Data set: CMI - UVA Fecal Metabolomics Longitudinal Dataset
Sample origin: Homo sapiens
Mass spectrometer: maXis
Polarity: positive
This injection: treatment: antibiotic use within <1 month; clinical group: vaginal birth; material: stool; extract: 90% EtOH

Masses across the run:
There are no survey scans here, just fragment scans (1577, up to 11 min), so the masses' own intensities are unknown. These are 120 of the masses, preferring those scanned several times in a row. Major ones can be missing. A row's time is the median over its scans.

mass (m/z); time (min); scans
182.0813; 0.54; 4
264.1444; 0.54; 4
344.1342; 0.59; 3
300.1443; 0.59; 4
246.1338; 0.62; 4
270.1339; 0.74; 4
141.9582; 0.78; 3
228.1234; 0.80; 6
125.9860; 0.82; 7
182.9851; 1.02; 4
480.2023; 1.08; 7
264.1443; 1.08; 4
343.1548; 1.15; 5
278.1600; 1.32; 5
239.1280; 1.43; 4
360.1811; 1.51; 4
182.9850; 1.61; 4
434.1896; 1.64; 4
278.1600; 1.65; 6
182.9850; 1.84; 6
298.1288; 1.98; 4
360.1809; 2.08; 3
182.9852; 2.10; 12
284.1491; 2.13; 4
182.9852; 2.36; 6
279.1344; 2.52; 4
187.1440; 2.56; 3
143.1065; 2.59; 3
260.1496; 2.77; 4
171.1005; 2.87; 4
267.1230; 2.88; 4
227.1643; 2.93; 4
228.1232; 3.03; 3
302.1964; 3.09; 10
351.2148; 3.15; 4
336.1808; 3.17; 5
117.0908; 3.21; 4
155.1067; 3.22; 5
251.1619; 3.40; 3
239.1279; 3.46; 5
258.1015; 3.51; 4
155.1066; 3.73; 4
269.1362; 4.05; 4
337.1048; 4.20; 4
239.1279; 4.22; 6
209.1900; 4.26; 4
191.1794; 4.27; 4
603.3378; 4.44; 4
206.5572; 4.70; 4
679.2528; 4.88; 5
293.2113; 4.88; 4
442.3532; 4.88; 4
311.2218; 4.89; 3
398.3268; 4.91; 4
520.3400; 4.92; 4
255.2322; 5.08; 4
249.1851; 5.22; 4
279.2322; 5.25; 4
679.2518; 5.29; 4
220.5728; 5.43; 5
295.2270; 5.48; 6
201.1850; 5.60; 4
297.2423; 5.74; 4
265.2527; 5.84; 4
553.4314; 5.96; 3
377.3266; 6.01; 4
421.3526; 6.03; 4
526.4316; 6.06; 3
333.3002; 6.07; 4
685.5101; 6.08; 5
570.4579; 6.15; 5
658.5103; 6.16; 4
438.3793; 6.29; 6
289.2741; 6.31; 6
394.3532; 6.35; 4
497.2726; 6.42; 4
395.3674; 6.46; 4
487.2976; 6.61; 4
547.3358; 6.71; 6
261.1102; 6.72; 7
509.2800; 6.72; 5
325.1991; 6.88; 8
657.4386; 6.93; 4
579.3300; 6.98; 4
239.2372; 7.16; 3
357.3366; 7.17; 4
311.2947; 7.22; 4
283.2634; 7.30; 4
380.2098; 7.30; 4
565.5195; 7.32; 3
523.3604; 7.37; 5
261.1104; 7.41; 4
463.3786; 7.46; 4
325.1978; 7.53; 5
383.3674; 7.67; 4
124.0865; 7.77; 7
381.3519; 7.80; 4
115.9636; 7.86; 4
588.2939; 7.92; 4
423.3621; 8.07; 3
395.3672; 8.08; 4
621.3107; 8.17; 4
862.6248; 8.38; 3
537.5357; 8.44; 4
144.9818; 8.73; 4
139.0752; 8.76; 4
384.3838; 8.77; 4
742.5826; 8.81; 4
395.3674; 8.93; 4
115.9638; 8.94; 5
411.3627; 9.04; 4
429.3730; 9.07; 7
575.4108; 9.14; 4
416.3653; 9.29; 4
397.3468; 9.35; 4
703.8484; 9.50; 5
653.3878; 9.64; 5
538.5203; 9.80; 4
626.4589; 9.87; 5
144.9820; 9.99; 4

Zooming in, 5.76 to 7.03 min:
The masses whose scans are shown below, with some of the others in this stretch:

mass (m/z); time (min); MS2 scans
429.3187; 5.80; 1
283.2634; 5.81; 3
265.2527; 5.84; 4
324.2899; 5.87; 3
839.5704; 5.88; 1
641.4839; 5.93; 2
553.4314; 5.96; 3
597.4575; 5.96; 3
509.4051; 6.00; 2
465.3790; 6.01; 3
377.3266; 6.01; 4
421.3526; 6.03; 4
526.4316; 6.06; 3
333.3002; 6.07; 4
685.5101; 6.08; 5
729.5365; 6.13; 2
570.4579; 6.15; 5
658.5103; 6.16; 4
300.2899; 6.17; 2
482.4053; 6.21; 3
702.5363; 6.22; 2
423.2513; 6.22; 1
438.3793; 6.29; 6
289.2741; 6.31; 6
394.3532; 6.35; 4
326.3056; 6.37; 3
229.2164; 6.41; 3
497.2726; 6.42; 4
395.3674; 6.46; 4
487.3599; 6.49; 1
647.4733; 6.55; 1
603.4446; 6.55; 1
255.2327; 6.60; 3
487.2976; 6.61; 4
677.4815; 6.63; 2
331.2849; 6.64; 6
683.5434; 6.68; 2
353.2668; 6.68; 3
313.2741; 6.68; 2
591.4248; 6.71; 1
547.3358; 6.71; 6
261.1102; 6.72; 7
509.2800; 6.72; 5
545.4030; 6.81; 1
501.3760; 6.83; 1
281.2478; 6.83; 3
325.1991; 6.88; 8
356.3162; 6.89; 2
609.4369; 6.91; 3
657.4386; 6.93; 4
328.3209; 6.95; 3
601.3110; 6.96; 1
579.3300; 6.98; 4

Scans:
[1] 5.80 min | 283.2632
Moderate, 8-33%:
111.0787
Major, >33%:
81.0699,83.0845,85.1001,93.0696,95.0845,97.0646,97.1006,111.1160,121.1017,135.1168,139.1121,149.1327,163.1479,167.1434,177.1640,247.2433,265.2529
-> Composition C18H35O2+; not identified further. (p = 1.00).
Annotated peaks: 265.2529 C18H33O+ loss of H2O; 167.1434 C11H19O+ loss of C7H16O; 149.1327 C11H17+; 139.1121 C9H15O+ loss of C9H20O; 135.1168 C10H15+; 121.1017 C9H13+; 111.1160 C8H15+ loss of C10H20O2; 97.1006 C7H13+ loss of C11H22O2; 97.0646 C6H9O+ loss of C12H26O; 95.0845 C7H11+ loss of C11H24O2; 93.0696 C7H9+; 85.1001 C6H13+ loss of C12H22O2; 83.0845 C6H11+; 81.0699 C6H9+

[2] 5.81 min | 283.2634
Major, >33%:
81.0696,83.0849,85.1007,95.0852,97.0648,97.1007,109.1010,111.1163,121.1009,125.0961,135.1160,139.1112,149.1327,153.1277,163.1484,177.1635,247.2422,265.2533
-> Composition C18H35O2+; not identified further. (p = 1.00).
Annotated peaks: 265.2533 C18H33O+ loss of H2O; 247.2422 C18H31+ loss of 2 H2O; 153.1277 C10H17O+ loss of C8H18O; 149.1327 C11H17+; 139.1112 C9H15O+ loss of C9H20O; 135.1160 C10H15+; 125.0961 C8H13O+ loss of C10H22O; 121.1009 C9H13+; 111.1163 C8H15+ loss of C10H20O2; 109.1010 C8H13+ loss of C10H22O2; 97.1007 C7H13+ loss of C11H22O2; 97.0648 C6H9O+ loss of C12H26O; 95.0852 C7H11+ loss of C11H24O2; 85.1007 C6H13+ loss of C12H22O2; 83.0849 C6H11+; 81.0696 C6H9+

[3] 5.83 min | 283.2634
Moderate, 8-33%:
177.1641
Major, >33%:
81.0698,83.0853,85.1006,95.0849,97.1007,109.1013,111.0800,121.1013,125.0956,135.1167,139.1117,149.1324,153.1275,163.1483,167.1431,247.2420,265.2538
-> Composition C18H35O2+; not identified further. (p = 1.00).
Annotated peaks: 247.2420 C18H31+ loss of 2 H2O; 167.1431 C11H19O+ loss of C7H16O; 153.1275 C10H17O+ loss of C8H18O; 149.1324 C11H17+; 139.1117 C9H15O+ loss of C9H20O; 135.1167 C10H15+; 125.0956 C8H13O+ loss of C10H22O; 121.1013 C9H13+; 111.0800 C7H11O+ loss of C11H24O; 109.1013 C8H13+ loss of C10H22O2; 97.1007 C7H13+ loss of C11H22O2; 95.0849 C7H11+ loss of C11H24O2; 85.1006 C6H13+ loss of C12H22O2; 83.0853 C6H11+; 81.0698 C6H9+

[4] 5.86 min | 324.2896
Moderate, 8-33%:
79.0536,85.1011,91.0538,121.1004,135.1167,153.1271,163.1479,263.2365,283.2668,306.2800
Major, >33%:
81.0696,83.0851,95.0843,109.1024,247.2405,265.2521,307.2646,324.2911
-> Composition C20H38NO2+; not identified further. (p = 0.99).
Annotated peaks: 324.2911 precursor; 265.2521 C18H33O+ loss of C2H5NO; 263.2365 C18H31O+ loss of C2H7NO; 163.1479 C12H19+ loss of C8H19NO2; 153.1271 C10H17O+ loss of C10H21NO; 135.1167 C10H15+ loss of C10H23NO2; 121.1004 C9H13+; 91.0538 C7H7+; 85.1011 C6H13+; 83.0851 C6H11+; 81.0696 C6H9+; 79.0536 C6H7+

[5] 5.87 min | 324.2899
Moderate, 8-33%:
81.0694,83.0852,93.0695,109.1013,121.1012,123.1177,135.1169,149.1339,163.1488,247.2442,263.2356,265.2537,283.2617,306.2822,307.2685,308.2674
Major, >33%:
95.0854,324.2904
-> Composition C20H38NO2+; not identified further. (p = 0.99).
Annotated peaks: 324.2904 precursor; 283.2617 C18H35O2+ loss of C2H3N; 263.2356 C18H31O+ loss of C2H7NO; 163.1488 C12H19+ loss of C8H19NO2; 135.1169 C10H15+ loss of C10H23NO2; 121.1012 C9H13+; 109.1013 C8H13+; 95.0854 C7H11+; 93.0695 C7H9+; 83.0852 C6H11+; 81.0694 C6H9+

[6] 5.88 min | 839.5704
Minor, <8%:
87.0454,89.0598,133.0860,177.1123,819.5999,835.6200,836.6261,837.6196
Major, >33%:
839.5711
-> Fragments with one fitting formula: 133.0860 C6H13O3+, 89.0598 C4H9O2+. Often a marker: 133.0860 (polyethylene glycol unit), 89.0598 (polyethylene glycol unit); isomers are possible.

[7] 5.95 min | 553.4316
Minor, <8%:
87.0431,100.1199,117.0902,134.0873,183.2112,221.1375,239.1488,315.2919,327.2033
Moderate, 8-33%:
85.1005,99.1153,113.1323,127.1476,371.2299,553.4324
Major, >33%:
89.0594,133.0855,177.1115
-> C29H61O9+; most likely C29H60O9 as [M+H]+. No structure assigned. (p = 0.95). Likely class: Organooxygen compounds.
Structure candidates for C29H60O9 [M+H]+, most likely first: CCCCCCCCCCCCCOCCOCCOCCOCCOCCOCCOCCOCCO 36%; CC(C)CCCCCCCCCCOCCOCCOCCOCCOCCOCCOCCOCCO 5%; something else 59%
Annotated peaks: 553.4324 precursor; 239.1488 C10H23O6+; 221.1375 C10H21O5+; 183.2112 C13H27+; 177.1115 C8H17O4+; 133.0855 C6H13O3+; 127.1476 C9H19+; 117.0902 C6H13O2+; 113.1323 C8H17+; 89.0594 C4H9O2+; 87.0431 C4H7O2+; 85.1005 C6H13+

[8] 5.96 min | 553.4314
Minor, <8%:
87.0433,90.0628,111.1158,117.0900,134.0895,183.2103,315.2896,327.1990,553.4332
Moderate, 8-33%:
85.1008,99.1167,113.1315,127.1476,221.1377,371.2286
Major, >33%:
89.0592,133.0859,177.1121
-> C29H61O9+; most likely C29H60O9 as [M+H]+. No structure assigned. (p = 0.96). Likely class: Organooxygen compounds.
Structure candidates for C29H60O9 [M+H]+, most likely first: CCCCCCCCCCCCCOCCOCCOCCOCCOCCOCCOCCOCCO 36%; CC(C)CCCCCCCCCCOCCOCCOCCOCCOCCOCCOCCOCCO 5%; something else 59%
Annotated peaks: 553.4332 precursor; 371.2286 C16H35O9+ loss of C13H26; 315.2896 C19H39O3+; 221.1377 C10H21O5+; 183.2103 C13H27+; 177.1121 C8H17O4+; 133.0859 C6H13O3+; 127.1476 C9H19+; 117.0900 C6H13O2+; 113.1315 C8H17+; 111.1158 C8H15+; 99.1167 C7H15+; 89.0592 C4H9O2+; 87.0433 C4H7O2+; 85.1008 C6H13+

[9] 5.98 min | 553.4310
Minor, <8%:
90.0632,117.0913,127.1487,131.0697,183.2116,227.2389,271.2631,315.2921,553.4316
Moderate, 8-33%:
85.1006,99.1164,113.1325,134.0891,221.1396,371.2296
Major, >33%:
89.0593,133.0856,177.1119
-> C29H61O9+; most likely C29H60O9 as [M+H]+. No structure assigned. (p = 0.96).
Structure candidates for C29H60O9 [M+H]+, most likely first: CCCCCCCCCCCCCOCCOCCOCCOCCOCCOCCOCCOCCO 36%; CC(C)CCCCCCCCCCOCCOCCOCCOCCOCCOCCOCCOCCO 5%; something else 59%
Annotated peaks: 553.4316 precursor; 177.1119 C8H17O4+; 133.0856 C6H13O3+; 127.1487 C9H19+; 113.1325 C8H17+; 99.1164 C7H15+; 89.0593 C4H9O2+; 85.1006 C6H13+

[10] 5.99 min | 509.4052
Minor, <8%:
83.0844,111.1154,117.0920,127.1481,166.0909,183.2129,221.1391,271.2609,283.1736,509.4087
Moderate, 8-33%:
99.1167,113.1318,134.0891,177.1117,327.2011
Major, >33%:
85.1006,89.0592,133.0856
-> C27H57O8+; most likely C27H56O8 as [M+H]+. No structure assigned. (p = 0.98). Likely class: Organooxygen compounds.
Structure candidates for C27H56O8 [M+H]+, most likely first: CCCCCCCCCCCCCOCCOCCOCCOCCOCCOCCOCCO 13%; CC(C)CCCCCCCCCCOCCOCCOCCOCCOCCOCCOCCO 9%; something else 78%
Annotated peaks: 509.4087 precursor; 327.2011 C14H31O8+ loss of C13H26; 283.1736 C12H27O7+; 127.1481 C9H19+; 113.1318 C8H17+; 99.1167 C7H15+; 85.1006 C6H13+

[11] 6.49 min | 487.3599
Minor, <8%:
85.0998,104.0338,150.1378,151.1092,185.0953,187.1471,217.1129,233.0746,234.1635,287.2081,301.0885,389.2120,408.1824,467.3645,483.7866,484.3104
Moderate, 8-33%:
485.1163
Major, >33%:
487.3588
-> Fragments with one fitting formula: 104.0338 C3H6NO3+.

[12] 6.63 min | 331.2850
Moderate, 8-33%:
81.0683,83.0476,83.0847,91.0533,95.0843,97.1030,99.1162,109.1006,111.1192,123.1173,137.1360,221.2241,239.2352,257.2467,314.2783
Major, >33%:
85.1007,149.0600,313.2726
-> A weak lead: MG 16:0, C19H38O4, [M+H]+. (p = 0.63).
Annotated peaks: 313.2726 C19H37O3+ loss of H2O; 257.2467 C16H33O2+ loss of C3H6O2; 123.1173 C9H15+; 109.1006 C8H13+; 99.1162 C7H15+; 91.0533 C7H7+; 85.1007 C6H13+; 83.0847 C6H11+

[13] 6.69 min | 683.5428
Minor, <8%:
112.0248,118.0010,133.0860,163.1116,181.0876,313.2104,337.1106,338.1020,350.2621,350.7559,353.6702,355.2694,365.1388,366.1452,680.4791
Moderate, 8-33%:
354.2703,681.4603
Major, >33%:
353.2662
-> Comes out with scan 12, and the two masses fit one molecule, C19H38O4, as [M+H]+ there and [2M+Na]+ here. That would make the ion C38H76NaO8+.
Annotated peaks: 353.2662 C19H38NaO4+; 163.1116 C11H15O+

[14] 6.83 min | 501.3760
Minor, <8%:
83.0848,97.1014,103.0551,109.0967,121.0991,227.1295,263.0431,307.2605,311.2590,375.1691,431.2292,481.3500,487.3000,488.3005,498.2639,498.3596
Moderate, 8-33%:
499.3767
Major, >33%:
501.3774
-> Fragments with one fitting formula: 97.1014 C7H13+, 83.0848 C6H11+.

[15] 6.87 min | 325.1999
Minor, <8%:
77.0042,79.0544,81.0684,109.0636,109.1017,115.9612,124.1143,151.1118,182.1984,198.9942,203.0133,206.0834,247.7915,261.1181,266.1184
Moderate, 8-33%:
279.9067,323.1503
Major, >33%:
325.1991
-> Ion formula probably C18H29O5+. This spectrum alone may not be enough to confirm it.

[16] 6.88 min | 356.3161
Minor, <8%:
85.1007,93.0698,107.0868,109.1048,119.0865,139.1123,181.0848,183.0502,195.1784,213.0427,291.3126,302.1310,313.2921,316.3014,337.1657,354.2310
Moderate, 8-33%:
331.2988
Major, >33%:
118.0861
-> [M+H]+ of C21H41NO3; a weak lead is N-Palmitoyl valine, CCCCCCCCCCCCCCCC(=O)NC(C(=O)O)C(C)C or something close to it. (p = 0.64).
Structure candidates for C21H41NO3 [M+H]+, most likely first: N-Palmitoyl valine, CCCCCCCCCCCCCCCC(=O)NC(C(=O)O)C(C)C 14%; something else 86%
Annotated peaks: 139.1123 C9H15O+; 118.0861 C5H12NO2+; 93.0698 C7H9+; 85.1007 C6H13+

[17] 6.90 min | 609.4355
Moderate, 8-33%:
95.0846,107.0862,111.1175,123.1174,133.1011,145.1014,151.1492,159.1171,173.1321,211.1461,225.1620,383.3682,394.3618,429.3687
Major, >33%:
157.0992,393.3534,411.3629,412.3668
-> Ion formula probably C35H61O8+. (p = 0.89).
Annotated peaks: 411.3629 C29H47O+ loss of C6H14O7; 383.3682 C28H47+; 173.1321 C13H17+; 159.1171 C12H15+; 145.1014 C11H13+; 133.1011 C10H13+; 123.1174 C9H15+; 111.1175 C8H15+; 107.0862 C8H11+; 95.0846 C7H11+

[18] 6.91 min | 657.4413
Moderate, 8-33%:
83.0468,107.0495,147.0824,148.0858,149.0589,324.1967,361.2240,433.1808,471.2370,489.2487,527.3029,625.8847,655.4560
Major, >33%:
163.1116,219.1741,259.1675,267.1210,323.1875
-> Fragments with one fitting formula: 163.1116 C11H15O+, 107.0495 C7H7O+.

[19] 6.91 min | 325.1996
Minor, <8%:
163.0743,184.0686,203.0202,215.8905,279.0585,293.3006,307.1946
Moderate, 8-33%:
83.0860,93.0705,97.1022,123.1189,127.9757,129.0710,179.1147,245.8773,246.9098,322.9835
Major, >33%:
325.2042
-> Fragments with one fitting formula: 83.0860 C6H11+.

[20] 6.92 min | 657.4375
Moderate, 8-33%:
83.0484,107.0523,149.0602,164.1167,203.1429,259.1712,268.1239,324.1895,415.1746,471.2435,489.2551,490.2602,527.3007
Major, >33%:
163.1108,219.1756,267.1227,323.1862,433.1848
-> Tentatively CC(C)(C)c1cc(CCC(=O)OCC(CO)(CO)COC(=O)CCc2cc(C(C)(C)C)c(O)c(C(C)(C)C)c2)cc(C(C)(C)C)c1O (C39H60O8, [M+H]+). (p = 0.55).
Structure candidates for C39H60O8 [M+H]+, most likely first: CC(C)(C)c1cc(CCC(=O)OCC(CO)(CO)COC(=O)CCc2cc(C(C)(C)C)c(O)c(C(C)(C)C)c2)cc(C(C)(C)C)c1O 55%; CC(C)(C)c1cc(CCC(=O)OCC(C)(COC(=O)CCc2cc(C(C)(C)C)c(O)c(C(C)(C)C)c2)C(O)O)cc(C(C)(C)C)c1O 4%; something else 41%
Annotated peaks: 527.3007 C31H43O7+ loss of C8H18O; 433.1848 C23H29O8+; 415.1746 C23H27O7+; 323.1862 C18H27O5+; 267.1227 C14H19O5+; 203.1429 C14H19O+; 163.1108 C11H15O+; 149.0602 C9H9O2+; 83.0484 C5H7O+

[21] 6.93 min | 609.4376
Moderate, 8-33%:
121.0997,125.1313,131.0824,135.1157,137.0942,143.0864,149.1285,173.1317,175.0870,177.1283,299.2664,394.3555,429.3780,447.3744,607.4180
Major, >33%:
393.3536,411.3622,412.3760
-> Ion formula probably C35H61O8+. This scan alone may not settle the call.

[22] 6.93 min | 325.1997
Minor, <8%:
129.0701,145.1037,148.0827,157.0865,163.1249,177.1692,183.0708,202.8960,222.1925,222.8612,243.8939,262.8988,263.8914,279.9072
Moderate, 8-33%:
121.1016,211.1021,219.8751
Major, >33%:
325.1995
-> Fragments with one fitting formula: 129.0701 C10H9+, 121.1016 C9H13+.

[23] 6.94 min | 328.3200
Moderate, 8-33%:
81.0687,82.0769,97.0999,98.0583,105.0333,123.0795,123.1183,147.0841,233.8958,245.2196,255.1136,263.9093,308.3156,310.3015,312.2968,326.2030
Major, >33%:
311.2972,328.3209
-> Ion formula probably C20H42NO2+. This scan alone may not settle the call.

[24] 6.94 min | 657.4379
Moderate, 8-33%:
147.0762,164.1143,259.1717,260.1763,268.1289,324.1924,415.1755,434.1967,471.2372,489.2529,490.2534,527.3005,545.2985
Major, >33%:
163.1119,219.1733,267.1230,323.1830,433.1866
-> Tentatively CC(C)(C)c1cc(CCC(=O)OCC(CO)(CO)COC(=O)CCc2cc(C(C)(C)C)c(O)c(C(C)(C)C)c2)cc(C(C)(C)C)c1O (C39H60O8, [M+H]+). (p = 0.61). Likely class: Benzene and substituted derivatives.
Structure candidates for C39H60O8 [M+H]+, most likely first: CC(C)(C)c1cc(CCC(=O)OCC(CO)(CO)COC(=O)CCc2cc(C(C)(C)C)c(O)c(C(C)(C)C)c2)cc(C(C)(C)C)c1O 61%; CC(C)(C)c1cc(CCC(=O)OCC(C)(COC(=O)CCc2cc(C(C)(C)C)c(O)c(C(C)(C)C)c2)C(O)O)cc(C(C)(C)C)c1O 7%; something else 32%
Annotated peaks: 527.3005 C31H43O7+ loss of C8H18O; 471.2372 C27H35O7+ loss of C12H26O; 433.1866 C23H29O8+; 415.1755 C23H27O7+; 324.1924 C18H28O5+•; 267.1230 C14H19O5+; 260.1763 C17H24O2+•; 219.1733 C15H23O+; 163.1119 C11H15O+

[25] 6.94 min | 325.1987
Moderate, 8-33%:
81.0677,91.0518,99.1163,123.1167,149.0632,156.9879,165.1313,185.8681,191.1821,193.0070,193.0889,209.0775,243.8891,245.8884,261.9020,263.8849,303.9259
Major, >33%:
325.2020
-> Fragments with one fitting formula: 123.1167 C9H15+, 99.1163 C7H15+.

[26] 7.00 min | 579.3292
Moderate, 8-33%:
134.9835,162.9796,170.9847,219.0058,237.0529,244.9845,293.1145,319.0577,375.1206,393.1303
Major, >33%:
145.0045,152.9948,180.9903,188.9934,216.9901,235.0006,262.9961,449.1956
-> Ion formula probably C28H52O10P+. (p = 0.67).
Annotated peaks: 393.1303 C16H26O9P+ loss of C12H26O; 293.1145 C12H22O6P+; 244.9845 C8H6O7P+; 237.0529 C8H14O6P+; 235.0006 C7H8O7P+; 219.0058 C7H8O6P+; 216.9901 C7H6O6P+; 180.9903 C4H6O6P+; 170.9847 C6H4O4P+; 162.9796 C4H4O5P+; 152.9948 C3H6O5P+; 145.0045 C5H6O3P+; 134.9835 C3H4O4P+

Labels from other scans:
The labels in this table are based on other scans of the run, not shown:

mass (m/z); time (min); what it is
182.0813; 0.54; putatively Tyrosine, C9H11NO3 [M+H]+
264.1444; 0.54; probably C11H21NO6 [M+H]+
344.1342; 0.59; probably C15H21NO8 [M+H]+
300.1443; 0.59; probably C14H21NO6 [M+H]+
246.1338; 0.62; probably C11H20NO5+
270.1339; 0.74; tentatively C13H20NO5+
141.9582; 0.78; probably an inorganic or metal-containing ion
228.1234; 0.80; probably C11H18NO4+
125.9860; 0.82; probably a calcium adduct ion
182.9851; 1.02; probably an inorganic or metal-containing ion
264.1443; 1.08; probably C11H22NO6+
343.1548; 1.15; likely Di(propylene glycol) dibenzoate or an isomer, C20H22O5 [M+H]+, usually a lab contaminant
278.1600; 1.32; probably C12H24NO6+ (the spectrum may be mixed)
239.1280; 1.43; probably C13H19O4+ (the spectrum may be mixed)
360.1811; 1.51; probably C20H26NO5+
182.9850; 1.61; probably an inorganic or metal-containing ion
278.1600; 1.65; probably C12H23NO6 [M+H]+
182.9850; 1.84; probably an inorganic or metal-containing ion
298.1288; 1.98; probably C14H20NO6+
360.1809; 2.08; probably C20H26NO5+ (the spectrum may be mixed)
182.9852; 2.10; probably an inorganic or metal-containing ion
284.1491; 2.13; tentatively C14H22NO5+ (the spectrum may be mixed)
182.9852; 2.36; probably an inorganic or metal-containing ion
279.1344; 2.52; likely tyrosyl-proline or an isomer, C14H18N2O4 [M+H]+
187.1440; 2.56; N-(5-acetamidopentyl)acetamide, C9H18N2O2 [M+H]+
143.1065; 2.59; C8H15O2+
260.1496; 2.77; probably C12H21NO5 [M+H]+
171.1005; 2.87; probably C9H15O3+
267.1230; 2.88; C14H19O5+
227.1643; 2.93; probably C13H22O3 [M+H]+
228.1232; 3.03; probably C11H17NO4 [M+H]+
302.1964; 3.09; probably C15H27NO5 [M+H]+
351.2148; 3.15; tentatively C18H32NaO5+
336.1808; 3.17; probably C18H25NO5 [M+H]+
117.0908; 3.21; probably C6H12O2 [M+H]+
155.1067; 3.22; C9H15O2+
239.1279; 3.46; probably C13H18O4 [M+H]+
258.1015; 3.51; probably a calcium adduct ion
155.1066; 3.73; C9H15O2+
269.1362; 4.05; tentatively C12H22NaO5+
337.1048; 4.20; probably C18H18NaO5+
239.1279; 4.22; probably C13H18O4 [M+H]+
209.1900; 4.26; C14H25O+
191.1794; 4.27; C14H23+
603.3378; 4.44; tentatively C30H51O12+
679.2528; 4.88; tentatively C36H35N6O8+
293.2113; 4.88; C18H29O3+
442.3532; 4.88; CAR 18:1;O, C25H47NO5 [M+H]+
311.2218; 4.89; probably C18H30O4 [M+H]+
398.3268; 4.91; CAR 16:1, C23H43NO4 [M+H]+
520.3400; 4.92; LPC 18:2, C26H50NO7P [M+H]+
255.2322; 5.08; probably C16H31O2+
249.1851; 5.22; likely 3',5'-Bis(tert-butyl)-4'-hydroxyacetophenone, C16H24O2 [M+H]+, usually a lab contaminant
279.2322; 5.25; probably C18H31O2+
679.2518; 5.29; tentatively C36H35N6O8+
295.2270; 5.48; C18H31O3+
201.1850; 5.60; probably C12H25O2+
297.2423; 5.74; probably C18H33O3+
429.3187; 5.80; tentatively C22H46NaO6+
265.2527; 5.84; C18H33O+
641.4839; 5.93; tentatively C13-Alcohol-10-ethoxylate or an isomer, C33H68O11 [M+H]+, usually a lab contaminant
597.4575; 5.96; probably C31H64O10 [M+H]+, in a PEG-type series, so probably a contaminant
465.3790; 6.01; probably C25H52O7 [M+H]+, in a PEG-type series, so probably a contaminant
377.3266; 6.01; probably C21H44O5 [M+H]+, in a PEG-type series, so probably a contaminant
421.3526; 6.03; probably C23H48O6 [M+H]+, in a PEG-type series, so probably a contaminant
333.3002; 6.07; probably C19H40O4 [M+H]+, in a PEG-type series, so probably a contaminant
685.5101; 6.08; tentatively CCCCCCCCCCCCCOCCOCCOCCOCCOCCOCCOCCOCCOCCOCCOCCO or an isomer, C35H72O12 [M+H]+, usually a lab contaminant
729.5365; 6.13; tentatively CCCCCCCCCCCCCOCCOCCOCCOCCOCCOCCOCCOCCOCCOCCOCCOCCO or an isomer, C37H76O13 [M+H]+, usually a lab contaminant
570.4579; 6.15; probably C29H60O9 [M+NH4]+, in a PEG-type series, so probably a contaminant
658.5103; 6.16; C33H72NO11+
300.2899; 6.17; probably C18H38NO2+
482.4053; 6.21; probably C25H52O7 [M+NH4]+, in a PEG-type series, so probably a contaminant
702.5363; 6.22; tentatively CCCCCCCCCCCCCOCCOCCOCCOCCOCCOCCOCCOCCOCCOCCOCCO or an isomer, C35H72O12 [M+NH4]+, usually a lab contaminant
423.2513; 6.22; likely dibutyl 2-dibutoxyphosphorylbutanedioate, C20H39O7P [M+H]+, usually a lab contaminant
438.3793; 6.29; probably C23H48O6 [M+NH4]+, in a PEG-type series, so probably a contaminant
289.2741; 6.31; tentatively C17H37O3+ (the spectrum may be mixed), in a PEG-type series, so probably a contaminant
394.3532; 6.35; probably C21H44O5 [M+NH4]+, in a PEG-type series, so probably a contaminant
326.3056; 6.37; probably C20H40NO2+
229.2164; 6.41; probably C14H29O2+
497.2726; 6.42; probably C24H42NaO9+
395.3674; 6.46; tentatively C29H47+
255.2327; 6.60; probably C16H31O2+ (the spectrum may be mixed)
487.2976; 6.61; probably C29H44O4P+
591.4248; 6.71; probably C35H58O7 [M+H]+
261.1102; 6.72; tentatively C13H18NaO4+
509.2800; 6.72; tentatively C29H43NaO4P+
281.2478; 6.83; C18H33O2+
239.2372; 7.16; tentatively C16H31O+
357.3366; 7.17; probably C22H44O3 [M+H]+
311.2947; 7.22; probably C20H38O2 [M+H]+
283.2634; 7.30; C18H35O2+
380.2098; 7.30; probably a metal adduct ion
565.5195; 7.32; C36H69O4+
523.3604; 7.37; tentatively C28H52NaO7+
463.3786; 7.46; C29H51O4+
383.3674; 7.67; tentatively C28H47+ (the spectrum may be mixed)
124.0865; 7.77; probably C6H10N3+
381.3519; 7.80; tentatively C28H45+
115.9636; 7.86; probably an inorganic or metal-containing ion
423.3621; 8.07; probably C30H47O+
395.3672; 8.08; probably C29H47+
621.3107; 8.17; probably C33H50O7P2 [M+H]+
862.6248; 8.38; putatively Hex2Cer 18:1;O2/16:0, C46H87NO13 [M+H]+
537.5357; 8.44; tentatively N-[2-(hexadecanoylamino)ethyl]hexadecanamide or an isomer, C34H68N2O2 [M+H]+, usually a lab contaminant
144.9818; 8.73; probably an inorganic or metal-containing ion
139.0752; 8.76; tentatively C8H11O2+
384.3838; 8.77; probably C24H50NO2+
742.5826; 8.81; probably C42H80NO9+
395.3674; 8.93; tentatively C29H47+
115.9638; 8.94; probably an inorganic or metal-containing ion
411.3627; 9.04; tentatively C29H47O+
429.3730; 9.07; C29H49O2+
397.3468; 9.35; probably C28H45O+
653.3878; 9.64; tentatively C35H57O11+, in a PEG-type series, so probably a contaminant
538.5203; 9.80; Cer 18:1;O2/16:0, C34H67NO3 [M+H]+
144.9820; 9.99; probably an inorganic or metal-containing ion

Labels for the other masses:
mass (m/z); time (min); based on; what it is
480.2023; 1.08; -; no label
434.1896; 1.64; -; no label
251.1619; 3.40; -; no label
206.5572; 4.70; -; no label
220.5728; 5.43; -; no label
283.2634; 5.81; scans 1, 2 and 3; C18H35O2+
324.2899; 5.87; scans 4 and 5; C20H38NO2+
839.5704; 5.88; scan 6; no label
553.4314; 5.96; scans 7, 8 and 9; probably C29H60O9 [M+H]+, in a PEG-type series, so probably a contaminant
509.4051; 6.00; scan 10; probably C27H56O8 [M+H]+, in a PEG-type series, so probably a contaminant
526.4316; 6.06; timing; probably [M+NH4]+ of the molecule that gives 509.4051 (C27H56O8), in a PEG-type series, so probably a contaminant
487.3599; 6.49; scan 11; no label
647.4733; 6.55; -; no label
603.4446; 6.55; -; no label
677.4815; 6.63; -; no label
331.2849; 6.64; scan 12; tentatively MG 16:0, C19H38O4 [M+H]+
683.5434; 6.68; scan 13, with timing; probably [2M+Na]+ of the molecule that gives 331.2849 (tentatively MG 16:0)
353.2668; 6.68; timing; probably [M+Na]+ of the molecule that gives 331.2849 (tentatively MG 16:0)
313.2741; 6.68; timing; probably [M+H-H2O]+ of the molecule that gives 331.2849 (tentatively MG 16:0)
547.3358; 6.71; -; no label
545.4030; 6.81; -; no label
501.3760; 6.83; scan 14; no label
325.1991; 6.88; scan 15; tentatively C18H29O5+
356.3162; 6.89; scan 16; tentatively N-Palmitoyl valine or an isomer, C21H41NO3 [M+H]+
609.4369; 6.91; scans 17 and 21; tentatively C35H61O8+
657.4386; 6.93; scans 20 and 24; tentatively CC(C)(C)c1cc(CCC(=O)OCC(CO)(CO)COC(=O)CCc2cc(C(C)(C)C)c(O)c(C(C)(C)C)c2)cc(C(C)(C)C)c1O, C39H60O8 [M+H]+, usually a lab contaminant
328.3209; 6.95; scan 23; tentatively C20H42NO2+
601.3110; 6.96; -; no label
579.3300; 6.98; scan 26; tentatively C28H52O10P+
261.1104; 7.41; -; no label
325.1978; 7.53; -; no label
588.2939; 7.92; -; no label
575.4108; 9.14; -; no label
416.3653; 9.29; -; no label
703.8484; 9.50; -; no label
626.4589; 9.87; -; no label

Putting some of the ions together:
- At 6.00 min, 2 masses probably come from one molecule, C27H56O8, in a PEG-type series, so probably a contaminant: 509.4051 [M+H]+ and 526.4316 [M+NH4]+.
- At 6.64 min, 4 masses probably come from one molecule, tentatively MG 16:0 (C19H38O4): 331.2849 [M+H]+, 353.2668 [M+Na]+, 313.2741 [M+H-H2O]+ and 683.5434 [2M+Na]+.